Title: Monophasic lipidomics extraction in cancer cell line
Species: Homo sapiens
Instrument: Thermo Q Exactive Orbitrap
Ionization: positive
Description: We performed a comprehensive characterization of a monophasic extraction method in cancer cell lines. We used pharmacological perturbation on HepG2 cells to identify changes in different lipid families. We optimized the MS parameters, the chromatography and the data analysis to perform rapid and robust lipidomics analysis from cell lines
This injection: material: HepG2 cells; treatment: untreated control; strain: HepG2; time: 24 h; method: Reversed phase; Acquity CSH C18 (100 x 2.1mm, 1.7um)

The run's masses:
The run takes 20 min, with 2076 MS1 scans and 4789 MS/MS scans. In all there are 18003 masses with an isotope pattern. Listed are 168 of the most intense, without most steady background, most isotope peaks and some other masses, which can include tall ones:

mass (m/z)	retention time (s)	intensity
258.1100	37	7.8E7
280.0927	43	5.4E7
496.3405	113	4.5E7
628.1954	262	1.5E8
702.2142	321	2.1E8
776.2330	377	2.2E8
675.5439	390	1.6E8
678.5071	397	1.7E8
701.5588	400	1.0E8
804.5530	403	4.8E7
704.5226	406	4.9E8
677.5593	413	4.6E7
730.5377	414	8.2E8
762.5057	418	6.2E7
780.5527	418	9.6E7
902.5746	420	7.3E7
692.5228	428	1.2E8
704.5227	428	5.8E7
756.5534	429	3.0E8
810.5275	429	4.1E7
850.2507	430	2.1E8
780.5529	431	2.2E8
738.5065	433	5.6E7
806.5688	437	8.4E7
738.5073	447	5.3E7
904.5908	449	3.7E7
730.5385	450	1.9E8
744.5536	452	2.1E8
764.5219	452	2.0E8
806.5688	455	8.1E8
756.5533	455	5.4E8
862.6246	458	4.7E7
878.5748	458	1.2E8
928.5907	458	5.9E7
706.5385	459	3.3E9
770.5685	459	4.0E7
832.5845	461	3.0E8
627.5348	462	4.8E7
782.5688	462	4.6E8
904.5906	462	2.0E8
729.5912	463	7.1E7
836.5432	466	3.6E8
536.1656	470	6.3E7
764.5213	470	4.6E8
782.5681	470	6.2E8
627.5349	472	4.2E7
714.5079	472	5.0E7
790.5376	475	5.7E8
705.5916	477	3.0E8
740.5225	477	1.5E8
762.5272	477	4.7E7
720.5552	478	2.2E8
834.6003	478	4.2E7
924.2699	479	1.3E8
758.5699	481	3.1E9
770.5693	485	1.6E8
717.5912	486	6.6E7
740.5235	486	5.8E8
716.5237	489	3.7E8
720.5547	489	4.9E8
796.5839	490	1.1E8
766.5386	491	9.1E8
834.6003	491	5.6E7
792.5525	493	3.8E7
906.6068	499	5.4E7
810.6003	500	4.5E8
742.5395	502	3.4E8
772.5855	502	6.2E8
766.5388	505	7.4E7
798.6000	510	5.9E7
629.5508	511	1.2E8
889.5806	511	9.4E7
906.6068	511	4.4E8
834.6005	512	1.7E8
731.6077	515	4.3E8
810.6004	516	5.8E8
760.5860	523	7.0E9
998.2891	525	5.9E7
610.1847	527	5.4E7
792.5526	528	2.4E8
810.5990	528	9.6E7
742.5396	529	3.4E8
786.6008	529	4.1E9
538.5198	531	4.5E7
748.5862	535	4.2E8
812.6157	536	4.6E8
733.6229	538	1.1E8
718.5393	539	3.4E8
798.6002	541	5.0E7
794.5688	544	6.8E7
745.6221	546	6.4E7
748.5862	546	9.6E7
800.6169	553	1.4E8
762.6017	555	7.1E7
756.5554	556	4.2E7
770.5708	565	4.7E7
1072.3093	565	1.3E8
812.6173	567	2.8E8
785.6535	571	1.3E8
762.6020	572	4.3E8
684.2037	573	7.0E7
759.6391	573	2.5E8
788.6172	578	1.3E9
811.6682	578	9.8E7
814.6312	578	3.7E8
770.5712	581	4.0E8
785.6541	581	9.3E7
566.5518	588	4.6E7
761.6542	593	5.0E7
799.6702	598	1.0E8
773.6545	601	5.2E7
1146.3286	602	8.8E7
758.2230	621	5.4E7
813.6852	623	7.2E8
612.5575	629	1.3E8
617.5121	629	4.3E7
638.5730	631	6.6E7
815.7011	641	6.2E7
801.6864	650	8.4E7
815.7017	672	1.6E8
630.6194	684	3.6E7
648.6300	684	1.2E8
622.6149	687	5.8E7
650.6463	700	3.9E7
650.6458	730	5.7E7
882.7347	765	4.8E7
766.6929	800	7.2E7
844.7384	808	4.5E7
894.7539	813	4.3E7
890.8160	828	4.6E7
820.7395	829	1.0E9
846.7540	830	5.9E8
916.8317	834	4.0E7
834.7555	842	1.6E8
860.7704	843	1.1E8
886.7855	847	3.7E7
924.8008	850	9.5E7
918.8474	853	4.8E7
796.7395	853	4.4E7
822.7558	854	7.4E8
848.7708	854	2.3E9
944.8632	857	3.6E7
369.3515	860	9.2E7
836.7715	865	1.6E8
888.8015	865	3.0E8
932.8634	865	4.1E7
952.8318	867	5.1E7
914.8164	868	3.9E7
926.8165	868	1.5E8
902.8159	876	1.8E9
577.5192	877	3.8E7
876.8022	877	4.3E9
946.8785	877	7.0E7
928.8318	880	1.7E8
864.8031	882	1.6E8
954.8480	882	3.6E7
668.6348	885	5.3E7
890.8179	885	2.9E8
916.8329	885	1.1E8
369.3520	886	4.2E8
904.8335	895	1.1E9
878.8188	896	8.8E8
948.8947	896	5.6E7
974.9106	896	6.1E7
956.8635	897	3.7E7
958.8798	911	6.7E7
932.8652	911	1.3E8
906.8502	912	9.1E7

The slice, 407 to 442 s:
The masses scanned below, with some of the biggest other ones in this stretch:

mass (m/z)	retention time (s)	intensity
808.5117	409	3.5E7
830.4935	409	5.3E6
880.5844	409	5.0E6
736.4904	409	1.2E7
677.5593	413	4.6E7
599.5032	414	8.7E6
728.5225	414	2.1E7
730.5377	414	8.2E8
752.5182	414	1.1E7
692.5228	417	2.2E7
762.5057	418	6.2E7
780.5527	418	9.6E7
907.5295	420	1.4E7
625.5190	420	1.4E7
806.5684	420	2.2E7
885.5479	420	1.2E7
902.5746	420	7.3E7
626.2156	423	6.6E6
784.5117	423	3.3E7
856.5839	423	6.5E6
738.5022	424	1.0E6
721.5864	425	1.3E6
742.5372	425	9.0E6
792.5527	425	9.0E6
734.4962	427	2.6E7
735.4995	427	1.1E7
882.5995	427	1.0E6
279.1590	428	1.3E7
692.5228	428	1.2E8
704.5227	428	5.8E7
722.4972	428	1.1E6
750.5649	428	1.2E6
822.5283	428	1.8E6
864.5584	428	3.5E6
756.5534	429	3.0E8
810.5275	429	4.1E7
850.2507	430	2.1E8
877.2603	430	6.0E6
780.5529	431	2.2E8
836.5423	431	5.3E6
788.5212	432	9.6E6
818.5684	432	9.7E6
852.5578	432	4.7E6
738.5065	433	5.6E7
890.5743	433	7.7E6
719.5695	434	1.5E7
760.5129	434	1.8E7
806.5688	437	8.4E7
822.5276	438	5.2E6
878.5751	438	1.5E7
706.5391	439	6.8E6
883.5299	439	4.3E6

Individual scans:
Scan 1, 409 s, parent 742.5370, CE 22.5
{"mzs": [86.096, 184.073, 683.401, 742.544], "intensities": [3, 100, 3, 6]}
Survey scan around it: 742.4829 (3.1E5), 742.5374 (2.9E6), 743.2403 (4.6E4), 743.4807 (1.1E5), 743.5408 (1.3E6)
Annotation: Best ion formula, uncertain: C41H77NO8P+.
Peaks: 742.544 precursor | 184.073 C5H15NO4P+

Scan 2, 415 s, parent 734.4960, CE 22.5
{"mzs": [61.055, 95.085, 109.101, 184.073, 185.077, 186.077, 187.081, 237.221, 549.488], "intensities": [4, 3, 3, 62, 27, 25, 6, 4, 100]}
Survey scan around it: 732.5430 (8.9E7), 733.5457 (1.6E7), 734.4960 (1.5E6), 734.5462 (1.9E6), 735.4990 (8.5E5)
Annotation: Ion C38H73NO10P+, likely [M+H]+ of C38H72NO10P; structure open. Confidence 0.95. Class: Glycerophospholipids.
Peaks: 549.488 C35H65O4+ | 237.221 C16H29O+ | 184.073 C5H15NO4P+

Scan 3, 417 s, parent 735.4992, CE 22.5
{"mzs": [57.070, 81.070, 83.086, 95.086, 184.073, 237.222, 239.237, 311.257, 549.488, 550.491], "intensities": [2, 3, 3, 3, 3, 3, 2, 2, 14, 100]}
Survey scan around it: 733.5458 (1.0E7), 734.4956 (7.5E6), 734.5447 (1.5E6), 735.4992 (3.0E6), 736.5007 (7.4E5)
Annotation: The ion is C38H73NO10P+. What was isolated is the M+1 isotope of that ion.

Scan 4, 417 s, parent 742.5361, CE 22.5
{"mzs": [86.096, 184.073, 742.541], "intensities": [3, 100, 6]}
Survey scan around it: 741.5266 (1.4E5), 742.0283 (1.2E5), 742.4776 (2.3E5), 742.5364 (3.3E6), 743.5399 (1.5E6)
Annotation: Ion C41H77NO8P+, likely [M+H]+ of C41H76NO8P; structure open. Confidence 0.95. Class: Glycerophospholipids.
Peaks: 742.541 precursor | 184.073 C5H15NO4P+

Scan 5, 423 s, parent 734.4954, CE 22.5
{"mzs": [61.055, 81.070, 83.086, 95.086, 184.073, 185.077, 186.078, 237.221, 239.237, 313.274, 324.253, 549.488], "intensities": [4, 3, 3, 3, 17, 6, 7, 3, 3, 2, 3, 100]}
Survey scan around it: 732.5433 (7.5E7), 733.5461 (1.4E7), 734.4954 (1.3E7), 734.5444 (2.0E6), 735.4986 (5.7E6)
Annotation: Lipid: PS 32:1 (C38H72NO10P, [M+H]+).
Peaks: 549.488 C35H65O4+

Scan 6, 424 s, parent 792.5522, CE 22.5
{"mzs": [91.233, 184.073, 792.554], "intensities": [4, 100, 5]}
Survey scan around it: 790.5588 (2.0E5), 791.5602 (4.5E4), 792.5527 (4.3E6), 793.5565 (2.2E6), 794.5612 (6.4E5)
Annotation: Best ion formula, uncertain: C45H79NO8P+.
Peaks: 792.554 precursor | 184.073 C5H15NO4P+

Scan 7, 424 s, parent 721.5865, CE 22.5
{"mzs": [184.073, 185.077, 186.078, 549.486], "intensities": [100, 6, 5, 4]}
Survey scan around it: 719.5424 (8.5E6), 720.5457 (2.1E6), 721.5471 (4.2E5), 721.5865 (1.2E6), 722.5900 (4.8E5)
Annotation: Ion C39H82N2O7P+, likely [M+H]+ of C39H81N2O7P; structure open. Confidence 0.74.
Peaks: 184.073 C5H15NO4P+

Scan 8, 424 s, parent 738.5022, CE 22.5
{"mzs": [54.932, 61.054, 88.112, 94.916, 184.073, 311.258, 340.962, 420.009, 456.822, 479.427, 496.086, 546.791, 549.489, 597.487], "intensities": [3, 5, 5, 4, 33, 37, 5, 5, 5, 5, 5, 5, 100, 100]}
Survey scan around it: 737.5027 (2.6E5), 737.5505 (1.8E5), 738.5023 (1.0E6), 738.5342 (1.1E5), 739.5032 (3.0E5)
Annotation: Best ion formula, uncertain: C41H73NO8P+. A better scan would help confirm this. Confidence 0.82.
Peaks: 597.487 C39H65O4+ | 549.489 C35H65O4+ | 479.427 C34H55O+ | 311.258 C19H35O3+ | 184.073 C5H15NO4P+ | 88.112 C5H14N+

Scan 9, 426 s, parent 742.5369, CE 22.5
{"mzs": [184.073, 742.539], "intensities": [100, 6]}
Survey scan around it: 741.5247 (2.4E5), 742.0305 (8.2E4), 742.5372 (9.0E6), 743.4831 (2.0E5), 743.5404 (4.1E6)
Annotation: Ion C41H77NO8P+, likely [M+H]+ of C41H76NO8P; structure open. Confidence 0.95. Class: Glycerophospholipids.
Peaks: 742.539 precursor | 184.073 C5H15NO4P+

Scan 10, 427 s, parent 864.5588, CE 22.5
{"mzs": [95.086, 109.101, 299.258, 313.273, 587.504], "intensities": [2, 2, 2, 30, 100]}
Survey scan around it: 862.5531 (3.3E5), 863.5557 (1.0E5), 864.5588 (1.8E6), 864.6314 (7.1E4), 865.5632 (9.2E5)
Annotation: [M+NH4]+ of PI 35:3, C44H79O13P (rule-based lipid annotation).
Peaks: 587.504 C38H67O4+ | 313.273 C19H37O3+

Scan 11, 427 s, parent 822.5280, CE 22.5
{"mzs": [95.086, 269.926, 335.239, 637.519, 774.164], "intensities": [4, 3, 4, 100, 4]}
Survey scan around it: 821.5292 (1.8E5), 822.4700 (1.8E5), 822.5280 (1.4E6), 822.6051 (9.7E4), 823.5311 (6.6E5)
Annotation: Lipid: PS 39:6 (C45H76NO10P, [M+H]+). Sum composition; the individual chains are not resolved.
Peaks: 95.086 C7H11+

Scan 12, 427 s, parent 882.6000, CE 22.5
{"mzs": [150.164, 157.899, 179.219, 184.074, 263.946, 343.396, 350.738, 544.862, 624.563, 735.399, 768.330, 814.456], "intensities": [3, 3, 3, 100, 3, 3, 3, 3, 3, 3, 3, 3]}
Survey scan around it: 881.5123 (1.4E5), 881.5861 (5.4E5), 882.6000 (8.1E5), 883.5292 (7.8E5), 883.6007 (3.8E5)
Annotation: [M+H]+ of PC 44:10, C52H84NO8P (rule-based lipid annotation).
Peaks: 184.074 C5H15NO4P+

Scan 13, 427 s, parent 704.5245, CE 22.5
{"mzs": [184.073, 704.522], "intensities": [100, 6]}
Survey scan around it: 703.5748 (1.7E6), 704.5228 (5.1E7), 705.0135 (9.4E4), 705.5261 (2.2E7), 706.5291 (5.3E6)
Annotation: Ion C38H75NO8P+, likely [M+H]+ of C38H74NO8P; structure open. Confidence 1.00. Class: Glycerophospholipids.
Peaks: 704.522 precursor | 184.073 C5H15NO4P+

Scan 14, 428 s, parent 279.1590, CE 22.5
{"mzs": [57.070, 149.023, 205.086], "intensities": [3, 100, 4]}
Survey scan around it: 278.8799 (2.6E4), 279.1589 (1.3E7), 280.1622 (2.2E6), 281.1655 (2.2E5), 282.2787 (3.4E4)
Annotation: Ion C16H23O4+, likely [M+H]+ of C16H22O4; structure open. Confidence 0.77. Class: Benzene and substituted derivatives.
Peaks: 149.023 C8H5O3+
Ranked candidates for C16H22O4 [M+H]+: Dibutyl phthalate, CCCCOC(=O)c1ccccc1C(=O)OCCCC: 44% | Diisobutyl phthalate, CC(C)COC(=O)c1ccccc1C(=O)OCC(C)C: 9% | Butyl isobutyl phthalate, CCCCOC(=O)c1ccccc1C(=O)OCC(C)C: 6% | Octyl hydrogen phthalate, CCCCCCCCOC(=O)c1ccccc1C(=O)O: 5% | none of these: 36%

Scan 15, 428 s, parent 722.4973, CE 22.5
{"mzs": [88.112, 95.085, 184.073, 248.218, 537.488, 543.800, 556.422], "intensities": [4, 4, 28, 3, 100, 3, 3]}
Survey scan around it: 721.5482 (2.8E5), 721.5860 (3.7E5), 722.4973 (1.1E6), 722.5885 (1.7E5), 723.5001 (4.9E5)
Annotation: Level 3: PS 31:0 | C37H72NO10P | [M+H]+.
Peaks: 537.488 C34H65O4+ | 88.112 C5H14N+

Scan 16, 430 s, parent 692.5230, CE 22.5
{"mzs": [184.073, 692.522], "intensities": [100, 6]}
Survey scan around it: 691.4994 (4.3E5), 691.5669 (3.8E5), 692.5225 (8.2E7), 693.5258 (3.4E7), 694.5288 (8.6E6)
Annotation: Ion C37H75NO8P+, likely [M+H]+ of C37H74NO8P; structure open. Confidence 0.99. Class: Glycerophospholipids.
Peaks: 692.522 precursor | 184.073 C5H15NO4P+

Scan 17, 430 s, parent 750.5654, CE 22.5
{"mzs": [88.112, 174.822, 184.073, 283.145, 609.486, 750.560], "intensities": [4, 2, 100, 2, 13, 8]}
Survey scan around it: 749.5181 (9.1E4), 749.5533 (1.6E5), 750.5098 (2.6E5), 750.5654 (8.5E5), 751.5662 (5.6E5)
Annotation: Best ion formula, uncertain: C40H81NO9P+. Confidence 0.75. Class: Glycerophospholipids.
Peaks: 750.560 precursor | 609.486 C33H70O7P+ | 184.073 C5H15NO4P+

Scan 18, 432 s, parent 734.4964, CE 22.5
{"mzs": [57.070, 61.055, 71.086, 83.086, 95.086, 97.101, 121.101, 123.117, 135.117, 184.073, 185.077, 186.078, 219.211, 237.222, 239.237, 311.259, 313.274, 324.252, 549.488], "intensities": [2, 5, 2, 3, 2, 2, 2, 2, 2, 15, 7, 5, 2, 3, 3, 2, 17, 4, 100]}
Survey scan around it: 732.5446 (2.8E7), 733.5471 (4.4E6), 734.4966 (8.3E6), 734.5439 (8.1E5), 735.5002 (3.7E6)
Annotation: Level 3: PS 32:1 | C38H72NO10P | [M+H]+.
Peaks: 549.488 C35H65O4+ | 313.274 C19H37O3+

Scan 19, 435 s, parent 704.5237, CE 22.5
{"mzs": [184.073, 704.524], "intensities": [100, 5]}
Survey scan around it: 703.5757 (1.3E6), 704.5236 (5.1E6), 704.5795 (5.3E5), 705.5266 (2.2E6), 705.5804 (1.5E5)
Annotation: [M+H]+ of PC 30:1, C38H74NO8P. Confidence 0.98.
Peaks: 704.524 precursor | 184.073 C5H15NO4P+

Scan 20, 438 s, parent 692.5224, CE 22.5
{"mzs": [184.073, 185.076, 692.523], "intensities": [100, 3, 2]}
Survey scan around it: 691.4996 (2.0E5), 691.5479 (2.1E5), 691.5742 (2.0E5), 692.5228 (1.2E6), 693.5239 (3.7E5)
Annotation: Level 3: PC 29:0 | C37H74NO8P | [M+H]+. Only the total of carbons and double bonds is known.
Peaks: 692.523 precursor | 184.073 C5H15NO4P+

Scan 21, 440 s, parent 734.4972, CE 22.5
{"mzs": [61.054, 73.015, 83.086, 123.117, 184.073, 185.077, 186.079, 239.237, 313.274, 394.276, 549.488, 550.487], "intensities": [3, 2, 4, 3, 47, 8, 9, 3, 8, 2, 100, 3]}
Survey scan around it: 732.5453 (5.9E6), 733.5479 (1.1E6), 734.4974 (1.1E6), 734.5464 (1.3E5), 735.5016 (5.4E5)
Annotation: PS 32:1, C38H72NO10P, [M+H]+; phosphatidylserine by its class-specific fragments. Sum composition; the individual chains are not resolved.
Peaks: 549.488 C35H65O4+ | 313.274 C19H37O3+

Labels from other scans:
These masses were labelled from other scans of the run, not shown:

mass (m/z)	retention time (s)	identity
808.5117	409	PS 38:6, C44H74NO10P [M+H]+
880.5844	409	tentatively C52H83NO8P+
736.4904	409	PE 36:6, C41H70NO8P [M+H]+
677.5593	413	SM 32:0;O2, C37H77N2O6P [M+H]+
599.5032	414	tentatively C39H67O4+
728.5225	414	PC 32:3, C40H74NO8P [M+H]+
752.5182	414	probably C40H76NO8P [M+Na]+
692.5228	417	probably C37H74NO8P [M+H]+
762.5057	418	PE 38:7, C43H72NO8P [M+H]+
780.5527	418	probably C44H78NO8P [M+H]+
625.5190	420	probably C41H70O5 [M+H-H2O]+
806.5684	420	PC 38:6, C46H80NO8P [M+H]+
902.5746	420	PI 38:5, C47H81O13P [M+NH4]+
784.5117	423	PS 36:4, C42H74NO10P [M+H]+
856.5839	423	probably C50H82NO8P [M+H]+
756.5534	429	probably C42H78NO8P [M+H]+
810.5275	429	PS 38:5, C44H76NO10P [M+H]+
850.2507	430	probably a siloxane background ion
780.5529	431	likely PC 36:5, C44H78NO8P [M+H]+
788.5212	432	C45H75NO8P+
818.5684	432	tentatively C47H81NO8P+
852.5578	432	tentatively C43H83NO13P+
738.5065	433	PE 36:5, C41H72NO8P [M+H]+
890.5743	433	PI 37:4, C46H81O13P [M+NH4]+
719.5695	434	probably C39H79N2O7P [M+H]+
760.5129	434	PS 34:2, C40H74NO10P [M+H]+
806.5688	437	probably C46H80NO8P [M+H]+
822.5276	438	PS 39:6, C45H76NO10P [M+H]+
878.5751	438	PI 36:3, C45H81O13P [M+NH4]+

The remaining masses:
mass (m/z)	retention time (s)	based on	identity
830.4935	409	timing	probably [M+Na]+ of the molecule that gives 808.5117 (PS 38:6)
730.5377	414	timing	probably [M+H]+ of the molecule that gives 752.5182 (C40H76NO8P)
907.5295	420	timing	probably [M+Na]+ of the molecule that gives 902.5746 (PI 38:5)
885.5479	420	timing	probably [M+H]+ of the molecule that gives 902.5746 (PI 38:5)
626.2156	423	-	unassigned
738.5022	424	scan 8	tentatively C41H73NO8P+
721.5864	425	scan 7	probably C39H81N2O7P [M+H]+
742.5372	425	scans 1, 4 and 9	probably C41H76NO8P [M+H]+
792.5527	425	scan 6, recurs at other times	tentatively C45H79NO8P+ (perhaps background, or a peak's tail)
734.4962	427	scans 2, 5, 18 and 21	PS 32:1, C38H72NO10P [M+H]+
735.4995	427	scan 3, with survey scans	probably an isotope peak of 734.4962
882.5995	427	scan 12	PC 44:10, C52H84NO8P [M+H]+
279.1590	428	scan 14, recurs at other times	probably C16H22O4 [M+H]+ (perhaps background, or a peak's tail)
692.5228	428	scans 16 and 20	PC 29:0, C37H74NO8P [M+H]+
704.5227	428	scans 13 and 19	PC 30:1, C38H74NO8P [M+H]+
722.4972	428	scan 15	PS 31:0, C37H72NO10P [M+H]+
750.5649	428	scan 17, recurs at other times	tentatively C40H81NO9P+ (perhaps background, or a peak's tail)
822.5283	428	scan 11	PS 39:6, C45H76NO10P [M+H]+
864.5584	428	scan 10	PI 35:3, C44H79O13P [M+NH4]+
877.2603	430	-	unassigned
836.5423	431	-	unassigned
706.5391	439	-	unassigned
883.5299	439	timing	probably [M+Na]+ of the molecule that gives 878.5751 (PI 36:3)

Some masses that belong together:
- At 409 s, 2 masses probably come from one molecule, PS 38:6 (C44H74NO10P): 808.5117 [M+H]+ and 830.4935 [M+Na]+.
- At 414 s, 2 masses probably come from one molecule, C40H76NO8P: 752.5182 [M+Na]+ and 730.5377 [M+H]+.
- At 420 s, 3 masses probably come from one molecule, PI 38:5 (C47H81O13P): 902.5746 [M+NH4]+, 885.5479 [M+H]+ and 907.5295 [M+Na]+.
- At 438 s, 2 masses probably come from one molecule, PI 36:3 (C45H81O13P): 878.5751 [M+NH4]+ and 883.5299 [M+Na]+.